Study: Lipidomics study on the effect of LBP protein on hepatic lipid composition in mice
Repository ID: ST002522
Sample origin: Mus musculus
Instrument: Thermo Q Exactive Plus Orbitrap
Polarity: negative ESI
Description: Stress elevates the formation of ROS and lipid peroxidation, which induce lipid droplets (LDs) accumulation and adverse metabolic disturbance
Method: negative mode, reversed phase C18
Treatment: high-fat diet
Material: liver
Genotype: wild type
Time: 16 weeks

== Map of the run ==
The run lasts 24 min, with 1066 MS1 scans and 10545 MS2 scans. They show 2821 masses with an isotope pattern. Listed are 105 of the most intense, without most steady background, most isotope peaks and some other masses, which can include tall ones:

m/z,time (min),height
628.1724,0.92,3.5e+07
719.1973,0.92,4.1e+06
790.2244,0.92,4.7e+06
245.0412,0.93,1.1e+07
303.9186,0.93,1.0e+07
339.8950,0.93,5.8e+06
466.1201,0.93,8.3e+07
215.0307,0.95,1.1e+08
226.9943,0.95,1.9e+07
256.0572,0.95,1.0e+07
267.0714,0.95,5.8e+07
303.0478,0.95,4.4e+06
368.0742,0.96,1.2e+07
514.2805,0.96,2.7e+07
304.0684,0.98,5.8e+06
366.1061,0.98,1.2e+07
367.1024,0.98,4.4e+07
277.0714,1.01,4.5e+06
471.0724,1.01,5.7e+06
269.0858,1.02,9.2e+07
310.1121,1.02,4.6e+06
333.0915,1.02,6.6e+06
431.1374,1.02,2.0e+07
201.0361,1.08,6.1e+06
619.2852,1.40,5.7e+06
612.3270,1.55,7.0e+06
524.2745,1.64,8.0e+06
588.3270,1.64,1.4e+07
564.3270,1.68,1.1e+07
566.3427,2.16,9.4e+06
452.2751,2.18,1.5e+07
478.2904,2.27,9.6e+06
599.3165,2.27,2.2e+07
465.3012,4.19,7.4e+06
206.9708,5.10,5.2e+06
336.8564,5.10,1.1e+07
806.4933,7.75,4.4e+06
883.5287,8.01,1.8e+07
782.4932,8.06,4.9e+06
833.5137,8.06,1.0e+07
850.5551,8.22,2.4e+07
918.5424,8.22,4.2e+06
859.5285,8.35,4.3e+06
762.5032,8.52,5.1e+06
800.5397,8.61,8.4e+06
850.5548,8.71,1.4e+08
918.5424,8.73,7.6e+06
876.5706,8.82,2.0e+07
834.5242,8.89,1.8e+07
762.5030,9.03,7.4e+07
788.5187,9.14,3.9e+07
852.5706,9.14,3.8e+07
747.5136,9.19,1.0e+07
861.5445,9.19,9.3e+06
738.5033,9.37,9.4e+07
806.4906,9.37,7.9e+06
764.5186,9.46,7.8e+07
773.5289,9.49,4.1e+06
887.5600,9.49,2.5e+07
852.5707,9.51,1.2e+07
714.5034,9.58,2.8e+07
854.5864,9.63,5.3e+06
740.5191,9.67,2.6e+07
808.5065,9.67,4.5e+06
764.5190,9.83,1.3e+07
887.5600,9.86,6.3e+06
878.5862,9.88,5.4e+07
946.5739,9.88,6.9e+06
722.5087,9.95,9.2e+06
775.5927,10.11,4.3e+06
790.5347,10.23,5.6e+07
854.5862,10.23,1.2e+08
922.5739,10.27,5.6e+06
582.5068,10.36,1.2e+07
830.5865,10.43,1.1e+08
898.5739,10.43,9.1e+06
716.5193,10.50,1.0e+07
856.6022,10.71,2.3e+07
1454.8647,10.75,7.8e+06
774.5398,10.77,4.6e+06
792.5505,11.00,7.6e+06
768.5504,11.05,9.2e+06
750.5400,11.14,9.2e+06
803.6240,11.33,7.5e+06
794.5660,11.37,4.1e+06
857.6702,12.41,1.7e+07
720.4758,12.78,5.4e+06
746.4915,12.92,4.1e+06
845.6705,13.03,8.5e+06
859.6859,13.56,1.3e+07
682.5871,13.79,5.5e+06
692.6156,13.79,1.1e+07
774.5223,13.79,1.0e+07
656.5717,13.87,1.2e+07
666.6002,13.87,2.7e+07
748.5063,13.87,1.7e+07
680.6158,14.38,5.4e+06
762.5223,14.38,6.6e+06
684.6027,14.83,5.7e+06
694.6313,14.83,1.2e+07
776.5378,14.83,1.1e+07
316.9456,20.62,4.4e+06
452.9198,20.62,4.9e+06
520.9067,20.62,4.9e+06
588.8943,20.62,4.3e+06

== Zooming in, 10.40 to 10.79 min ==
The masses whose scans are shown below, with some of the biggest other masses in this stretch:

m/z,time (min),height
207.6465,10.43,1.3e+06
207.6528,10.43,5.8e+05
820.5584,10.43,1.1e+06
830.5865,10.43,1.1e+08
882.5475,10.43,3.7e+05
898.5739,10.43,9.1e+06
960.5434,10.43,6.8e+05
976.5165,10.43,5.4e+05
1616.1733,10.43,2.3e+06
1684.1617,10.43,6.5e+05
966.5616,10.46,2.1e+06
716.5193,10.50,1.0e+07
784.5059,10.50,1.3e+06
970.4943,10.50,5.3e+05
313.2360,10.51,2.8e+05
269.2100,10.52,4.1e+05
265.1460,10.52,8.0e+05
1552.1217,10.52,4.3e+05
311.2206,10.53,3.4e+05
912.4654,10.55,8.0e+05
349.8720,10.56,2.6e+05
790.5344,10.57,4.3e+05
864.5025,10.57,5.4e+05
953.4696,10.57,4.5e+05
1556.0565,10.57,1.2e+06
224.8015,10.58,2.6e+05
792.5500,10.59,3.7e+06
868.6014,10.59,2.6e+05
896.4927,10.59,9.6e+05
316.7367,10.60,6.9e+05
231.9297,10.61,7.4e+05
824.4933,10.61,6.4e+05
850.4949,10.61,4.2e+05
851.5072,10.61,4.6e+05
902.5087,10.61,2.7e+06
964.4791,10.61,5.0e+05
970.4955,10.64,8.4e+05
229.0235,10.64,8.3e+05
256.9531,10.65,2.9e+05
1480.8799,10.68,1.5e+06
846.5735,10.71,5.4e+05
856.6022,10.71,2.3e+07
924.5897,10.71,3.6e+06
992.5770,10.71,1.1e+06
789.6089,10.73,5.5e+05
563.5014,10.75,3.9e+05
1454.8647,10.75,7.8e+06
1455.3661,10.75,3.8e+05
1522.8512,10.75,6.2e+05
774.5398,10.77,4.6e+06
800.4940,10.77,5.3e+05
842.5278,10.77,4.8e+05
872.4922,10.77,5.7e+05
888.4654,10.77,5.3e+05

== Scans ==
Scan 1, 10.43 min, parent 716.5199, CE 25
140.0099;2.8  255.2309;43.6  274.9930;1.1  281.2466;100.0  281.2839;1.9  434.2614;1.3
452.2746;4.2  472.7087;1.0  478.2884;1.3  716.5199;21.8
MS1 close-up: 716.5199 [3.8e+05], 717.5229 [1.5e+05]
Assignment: Lipid: PE 16:0_18:1 (C39H76NO8P, [M-H]-).
Assigned peaks:
716.5199 = C39H75NO8P- (precursor)
452.2746 = C21H43NO7P-
281.2466 = C18H33O2-
255.2309 = C16H31O2-

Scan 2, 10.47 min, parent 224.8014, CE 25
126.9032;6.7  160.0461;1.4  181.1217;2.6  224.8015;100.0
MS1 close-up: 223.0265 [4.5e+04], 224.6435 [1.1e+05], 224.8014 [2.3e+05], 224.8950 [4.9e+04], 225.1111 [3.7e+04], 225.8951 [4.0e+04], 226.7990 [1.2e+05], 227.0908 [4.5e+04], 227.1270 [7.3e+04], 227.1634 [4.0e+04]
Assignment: Likely inorganic or metal-containing ion. This scan alone may not settle the call.

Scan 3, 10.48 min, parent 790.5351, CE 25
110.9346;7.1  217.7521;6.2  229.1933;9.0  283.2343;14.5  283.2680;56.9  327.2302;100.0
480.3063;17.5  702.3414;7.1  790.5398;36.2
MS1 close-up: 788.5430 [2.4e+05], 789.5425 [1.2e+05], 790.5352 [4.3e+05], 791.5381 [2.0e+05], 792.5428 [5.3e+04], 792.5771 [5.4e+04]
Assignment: Ion C45H77NO8P-, likely [M-H]- of C45H78NO8P; structure open. Likely class: Glycerophospholipids.
Assigned peaks:
790.5398 = C45H77NO8P- (precursor)
480.3063 = C23H47NO7P-
327.2302 = C22H31O2-

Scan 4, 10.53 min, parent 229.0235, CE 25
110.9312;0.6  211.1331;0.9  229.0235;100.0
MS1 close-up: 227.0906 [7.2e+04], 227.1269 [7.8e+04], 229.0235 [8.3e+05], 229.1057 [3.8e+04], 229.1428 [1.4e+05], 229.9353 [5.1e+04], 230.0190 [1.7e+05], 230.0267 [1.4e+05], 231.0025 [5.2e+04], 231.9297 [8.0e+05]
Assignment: Likely inorganic or metal-containing ion. This scan alone may not settle the call.

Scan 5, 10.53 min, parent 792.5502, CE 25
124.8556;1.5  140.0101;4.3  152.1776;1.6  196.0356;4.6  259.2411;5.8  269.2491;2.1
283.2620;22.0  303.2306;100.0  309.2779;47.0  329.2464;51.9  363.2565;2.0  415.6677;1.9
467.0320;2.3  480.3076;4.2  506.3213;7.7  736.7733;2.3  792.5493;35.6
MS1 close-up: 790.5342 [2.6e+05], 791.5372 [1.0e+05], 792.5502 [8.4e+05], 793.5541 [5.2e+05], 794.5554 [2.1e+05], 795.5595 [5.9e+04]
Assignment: PE 40:5, C45H80NO8P, [M-H]-; phosphatidylethanolamine by its class-specific fragments.
Assigned peaks:
792.5493 = C45H79NO8P- (precursor)
506.3213 = C25H49NO7P-
329.2464 = C22H33O2-
309.2779 = C20H37O2-
303.2306 = C20H31O2-
283.2620 = C18H35O2-
259.2411 = C19H31-
196.0356 = C5H11NO5P-
140.0101 = C2H7NO4P-

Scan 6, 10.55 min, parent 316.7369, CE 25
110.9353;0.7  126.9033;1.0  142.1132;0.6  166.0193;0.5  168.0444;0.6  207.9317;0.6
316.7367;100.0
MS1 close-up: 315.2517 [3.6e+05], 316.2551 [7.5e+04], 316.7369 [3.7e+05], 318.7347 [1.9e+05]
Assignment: Likely inorganic or metal-containing ion. This scan alone may not settle the call.

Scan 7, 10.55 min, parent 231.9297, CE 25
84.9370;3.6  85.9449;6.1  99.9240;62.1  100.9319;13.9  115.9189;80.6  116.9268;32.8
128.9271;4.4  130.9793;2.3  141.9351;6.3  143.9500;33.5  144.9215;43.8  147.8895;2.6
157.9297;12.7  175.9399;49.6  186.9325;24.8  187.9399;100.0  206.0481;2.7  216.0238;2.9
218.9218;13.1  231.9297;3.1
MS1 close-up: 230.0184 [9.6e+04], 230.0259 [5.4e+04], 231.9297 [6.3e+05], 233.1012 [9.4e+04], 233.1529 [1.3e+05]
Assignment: Likely inorganic or metal-containing ion.

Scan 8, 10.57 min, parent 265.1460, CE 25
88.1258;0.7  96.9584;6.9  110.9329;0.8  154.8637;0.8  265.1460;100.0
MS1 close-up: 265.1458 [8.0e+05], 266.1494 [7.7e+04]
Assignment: Tentative composition C12H25O4S-.
Assigned peaks:
265.1460 = C12H25O4S- (precursor)
96.9584 = HO4S-

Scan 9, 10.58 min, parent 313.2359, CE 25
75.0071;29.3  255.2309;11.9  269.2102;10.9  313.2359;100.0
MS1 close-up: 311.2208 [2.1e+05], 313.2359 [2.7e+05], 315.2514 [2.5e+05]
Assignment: Ion C18H33O4-, likely [M-H]- of C18H34O4; structure open.

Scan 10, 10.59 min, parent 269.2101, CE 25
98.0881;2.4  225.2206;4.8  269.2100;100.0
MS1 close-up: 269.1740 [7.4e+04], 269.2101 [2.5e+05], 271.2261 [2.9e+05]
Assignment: Tentative composition C16H29O3-. This scan alone may not settle the call.
Structure candidates for C16H30O3 [M-H]-, most likely first:
0.07 16-oxohexadecanoic acid, O=CCCCCCCCCCCCCCCC(=O)O
0.04 11-Oxohexadecanoic acid, CCCCCC(=O)CCCCCCCCCC(=O)O
0.03 9-Oxohexadecanoic acid, CCCCCCCC(=O)CCCCCCCC(=O)O
0.03 10-keto palmitic acid, CCCCCCC(=O)CCCCCCCCC(=O)O
0.83 not listed
Assigned peaks:
269.2100 = C16H29O3- (precursor)
225.2206 = C15H29O-

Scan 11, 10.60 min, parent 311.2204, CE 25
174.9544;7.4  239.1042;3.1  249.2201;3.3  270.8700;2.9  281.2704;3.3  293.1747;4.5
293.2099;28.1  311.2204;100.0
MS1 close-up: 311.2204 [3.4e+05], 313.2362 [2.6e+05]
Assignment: Tentatively the lipid FA 18:2;O2 (C18H32O4, [M-H]-).
Assigned peaks:
311.2204 = C18H31O4- (precursor)
293.2099 = C18H29O3-
249.2201 = C17H29O-

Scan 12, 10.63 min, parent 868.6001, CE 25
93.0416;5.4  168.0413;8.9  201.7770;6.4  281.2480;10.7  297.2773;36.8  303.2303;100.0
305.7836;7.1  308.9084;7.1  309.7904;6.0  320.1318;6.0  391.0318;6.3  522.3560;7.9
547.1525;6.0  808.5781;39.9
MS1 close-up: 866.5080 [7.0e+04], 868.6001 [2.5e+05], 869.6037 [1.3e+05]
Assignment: Lipid: PC 19:0_20:4 (C47H86NO8P, [M+HCOO]-).
Assigned peaks:
808.5781 = C46H83NO8P-
303.2303 = C20H31O2-
297.2773 = C19H37O2-
168.0413 = C4H11NO4P-

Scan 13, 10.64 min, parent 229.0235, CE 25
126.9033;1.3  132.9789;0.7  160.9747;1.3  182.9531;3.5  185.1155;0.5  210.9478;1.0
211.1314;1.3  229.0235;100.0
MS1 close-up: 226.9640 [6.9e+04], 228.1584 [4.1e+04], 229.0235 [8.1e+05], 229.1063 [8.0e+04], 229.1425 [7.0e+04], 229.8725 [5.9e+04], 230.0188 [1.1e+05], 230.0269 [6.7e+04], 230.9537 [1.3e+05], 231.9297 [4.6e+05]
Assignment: Likely inorganic or metal-containing ion.

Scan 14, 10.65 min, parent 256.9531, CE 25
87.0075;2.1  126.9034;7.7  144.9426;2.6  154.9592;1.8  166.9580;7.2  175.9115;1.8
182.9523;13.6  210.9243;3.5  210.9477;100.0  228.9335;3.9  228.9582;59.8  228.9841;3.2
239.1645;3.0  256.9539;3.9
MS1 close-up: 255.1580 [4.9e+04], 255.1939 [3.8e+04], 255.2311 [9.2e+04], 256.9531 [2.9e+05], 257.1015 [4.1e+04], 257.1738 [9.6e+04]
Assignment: Likely inorganic or metal-containing ion.

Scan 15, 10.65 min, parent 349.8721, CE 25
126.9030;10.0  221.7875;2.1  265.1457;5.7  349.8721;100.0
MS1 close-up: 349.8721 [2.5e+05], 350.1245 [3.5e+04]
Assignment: Likely inorganic or metal-containing ion. This scan alone may not settle the call.

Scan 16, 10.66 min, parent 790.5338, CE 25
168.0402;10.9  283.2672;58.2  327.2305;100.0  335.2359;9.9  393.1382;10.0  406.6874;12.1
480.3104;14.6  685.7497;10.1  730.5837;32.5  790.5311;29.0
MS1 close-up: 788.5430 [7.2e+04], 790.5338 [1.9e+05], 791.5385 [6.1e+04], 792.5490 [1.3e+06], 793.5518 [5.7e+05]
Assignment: Ion C45H77NO8P-, likely [M-H]- of C45H78NO8P; structure open.

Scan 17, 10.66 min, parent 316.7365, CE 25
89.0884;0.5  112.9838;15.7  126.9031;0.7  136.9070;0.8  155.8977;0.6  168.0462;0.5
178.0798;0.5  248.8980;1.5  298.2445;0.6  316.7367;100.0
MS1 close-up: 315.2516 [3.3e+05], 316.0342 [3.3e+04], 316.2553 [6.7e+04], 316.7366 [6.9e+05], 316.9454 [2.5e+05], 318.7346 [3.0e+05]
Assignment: Likely inorganic or metal-containing ion.

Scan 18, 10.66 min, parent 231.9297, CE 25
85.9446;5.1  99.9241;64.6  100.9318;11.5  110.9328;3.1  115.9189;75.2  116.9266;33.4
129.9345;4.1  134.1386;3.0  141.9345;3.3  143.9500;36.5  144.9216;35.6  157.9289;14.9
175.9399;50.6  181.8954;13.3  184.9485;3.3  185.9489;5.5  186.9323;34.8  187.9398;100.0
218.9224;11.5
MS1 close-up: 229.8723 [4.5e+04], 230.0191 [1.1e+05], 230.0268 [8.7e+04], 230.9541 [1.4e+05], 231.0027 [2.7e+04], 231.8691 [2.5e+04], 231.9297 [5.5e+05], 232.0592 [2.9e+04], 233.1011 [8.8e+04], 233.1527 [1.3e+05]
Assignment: Likely inorganic or metal-containing ion.

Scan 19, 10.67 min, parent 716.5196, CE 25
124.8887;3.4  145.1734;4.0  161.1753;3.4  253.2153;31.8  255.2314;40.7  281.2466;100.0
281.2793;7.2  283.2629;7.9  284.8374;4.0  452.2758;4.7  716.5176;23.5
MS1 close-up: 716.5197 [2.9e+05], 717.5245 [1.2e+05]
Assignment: Tentatively the lipid PE 34:1 (C39H76NO8P, [M-H]-).
Assigned peaks:
716.5176 = C39H75NO8P- (precursor)
452.2758 = C21H43NO7P-
283.2629 = C18H35O2-
281.2466 = C18H33O2-
255.2314 = C16H31O2-
253.2153 = C16H29O2-

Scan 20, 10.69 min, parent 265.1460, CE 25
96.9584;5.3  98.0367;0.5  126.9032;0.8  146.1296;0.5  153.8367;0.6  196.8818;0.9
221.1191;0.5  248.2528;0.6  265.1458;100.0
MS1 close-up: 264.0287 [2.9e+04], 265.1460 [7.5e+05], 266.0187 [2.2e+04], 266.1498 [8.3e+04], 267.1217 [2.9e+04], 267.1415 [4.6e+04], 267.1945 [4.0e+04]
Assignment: Likely inorganic or metal-containing ion.

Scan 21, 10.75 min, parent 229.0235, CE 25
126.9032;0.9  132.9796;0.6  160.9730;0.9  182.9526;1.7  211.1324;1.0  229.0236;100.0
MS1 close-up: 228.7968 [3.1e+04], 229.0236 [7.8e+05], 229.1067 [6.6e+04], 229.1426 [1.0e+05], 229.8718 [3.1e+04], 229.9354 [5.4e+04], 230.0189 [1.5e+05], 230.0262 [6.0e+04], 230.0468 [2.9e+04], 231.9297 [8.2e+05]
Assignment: Likely inorganic or metal-containing ion.

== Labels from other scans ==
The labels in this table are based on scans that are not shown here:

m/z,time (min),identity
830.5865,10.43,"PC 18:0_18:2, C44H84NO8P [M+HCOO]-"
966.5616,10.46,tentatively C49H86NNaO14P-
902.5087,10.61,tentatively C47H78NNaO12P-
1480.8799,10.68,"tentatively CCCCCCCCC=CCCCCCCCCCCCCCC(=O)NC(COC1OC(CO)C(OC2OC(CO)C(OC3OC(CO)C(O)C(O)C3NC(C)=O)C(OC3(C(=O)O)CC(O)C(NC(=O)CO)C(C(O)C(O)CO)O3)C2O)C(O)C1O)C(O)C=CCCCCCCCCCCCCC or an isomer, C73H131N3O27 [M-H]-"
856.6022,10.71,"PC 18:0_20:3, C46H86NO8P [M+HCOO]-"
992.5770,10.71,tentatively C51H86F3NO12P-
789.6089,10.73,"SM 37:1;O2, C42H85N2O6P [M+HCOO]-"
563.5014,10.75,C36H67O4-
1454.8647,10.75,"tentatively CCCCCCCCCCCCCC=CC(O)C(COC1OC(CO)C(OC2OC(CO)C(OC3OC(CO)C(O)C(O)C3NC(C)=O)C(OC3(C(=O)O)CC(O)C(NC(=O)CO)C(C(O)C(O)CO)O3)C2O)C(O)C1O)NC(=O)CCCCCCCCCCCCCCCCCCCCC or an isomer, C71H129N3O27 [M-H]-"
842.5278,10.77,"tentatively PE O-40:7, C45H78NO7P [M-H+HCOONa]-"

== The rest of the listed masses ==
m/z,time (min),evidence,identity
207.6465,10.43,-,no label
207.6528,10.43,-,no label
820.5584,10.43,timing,probably [M+Cl]- of the molecule that gives 830.5865 (PC 18:0_18:2)
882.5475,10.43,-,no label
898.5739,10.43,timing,probably [M+HCOO+HCOONa]- of the molecule that gives 830.5865 (PC 18:0_18:2)
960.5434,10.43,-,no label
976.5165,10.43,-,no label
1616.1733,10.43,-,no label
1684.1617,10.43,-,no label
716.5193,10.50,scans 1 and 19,"PE 16:0_18:1, C39H76NO8P [M-H]-"
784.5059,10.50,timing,probably [M-H+HCOONa]- of the molecule that gives 716.5193 (PE 16:0_18:1)
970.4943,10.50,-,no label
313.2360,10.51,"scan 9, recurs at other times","probably C18H34O4 [M-H]- (perhaps background, or a peak's tail)"
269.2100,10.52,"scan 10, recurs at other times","tentatively C16H29O3- (perhaps background, or a peak's tail)"
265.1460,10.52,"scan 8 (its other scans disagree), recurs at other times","tentatively C12H25O4S- (perhaps background, or a peak's tail)"
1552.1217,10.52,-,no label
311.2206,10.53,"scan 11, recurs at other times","tentatively FA 18:2;O2, C18H32O4 [M-H]- (perhaps background, or a peak's tail)"
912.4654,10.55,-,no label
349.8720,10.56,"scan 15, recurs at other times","probably an inorganic or metal-containing ion (perhaps background, or a peak's tail)"
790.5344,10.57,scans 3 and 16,probably C45H78NO8P [M-H]-
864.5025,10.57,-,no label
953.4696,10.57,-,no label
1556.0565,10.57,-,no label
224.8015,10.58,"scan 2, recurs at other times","probably an inorganic or metal-containing ion (perhaps background, or a peak's tail)"
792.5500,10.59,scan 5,"PE 40:5, C45H80NO8P [M-H]-"
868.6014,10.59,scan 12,"PC 19:0_20:4, C47H86NO8P [M+HCOO]-"
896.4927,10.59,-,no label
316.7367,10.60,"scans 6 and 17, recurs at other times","probably an inorganic or metal-containing ion (perhaps background, or a peak's tail)"
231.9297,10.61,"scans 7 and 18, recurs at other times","probably an inorganic or metal-containing ion (perhaps background, or a peak's tail)"
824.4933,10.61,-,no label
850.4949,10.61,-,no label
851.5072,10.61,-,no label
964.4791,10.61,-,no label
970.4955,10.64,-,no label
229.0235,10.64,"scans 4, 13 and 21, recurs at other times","probably an inorganic or metal-containing ion (perhaps background, or a peak's tail)"
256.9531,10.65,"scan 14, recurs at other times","probably an inorganic or metal-containing ion (perhaps background, or a peak's tail)"
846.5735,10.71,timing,probably [M+Cl]- of the molecule that gives 856.6022 (PC 18:0_20:3)
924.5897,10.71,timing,probably [M+HCOO+HCOONa]- of the molecule that gives 856.6022 (PC 18:0_20:3)
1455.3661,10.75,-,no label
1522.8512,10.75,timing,probably [M-H+HCOONa]- of the molecule that gives 1454.8647 (C71H129N3O27)
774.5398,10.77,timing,probably [M-H]- of the molecule that gives 842.5278 (tentatively PE O-40:7)
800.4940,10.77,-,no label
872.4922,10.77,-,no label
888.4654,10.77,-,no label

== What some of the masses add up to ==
- At 10.43 min, 3 masses probably come from one molecule, PC 18:0_18:2 (C44H84NO8P): 830.5865 [M+HCOO]-, 820.5584 [M+Cl]- and 898.5739 [M+HCOO+HCOONa]-.
- At 10.50 min, 2 masses probably come from one molecule, PE 16:0_18:1 (C39H76NO8P): 716.5193 [M-H]- and 784.5059 [M-H+HCOONa]-.
- At 10.71 min, 3 masses probably come from one molecule, PC 18:0_20:3 (C46H86NO8P): 856.6022 [M+HCOO]-, 846.5735 [M+Cl]- and 924.5897 [M+HCOO+HCOONa]-.
- At 10.75 min, 2 masses probably come from one molecule, tentatively CCCCCCCCCCCCCC=CC(O)C(COC1OC(CO)C(OC2OC(CO)C(OC3OC(CO)C(O)C(O)C3NC(C)=O)C(OC3(C(=O)O)CC(O)C(NC(=O)CO)C(C(O)C(O)CO)O3)C2O)C(O)C1O)NC(=O)CCCCCCCCCCCCCCCCCCCCC or an isomer (C71H129N3O27): 1454.8647 [M-H]- and 1522.8512 [M-H+HCOONa]-.
- At 10.77 min, 2 masses probably come from one molecule, tentatively PE O-40:7 (C45H78NO7P): 842.5278 [M-H+HCOONa]- and 774.5398 [M-H]-.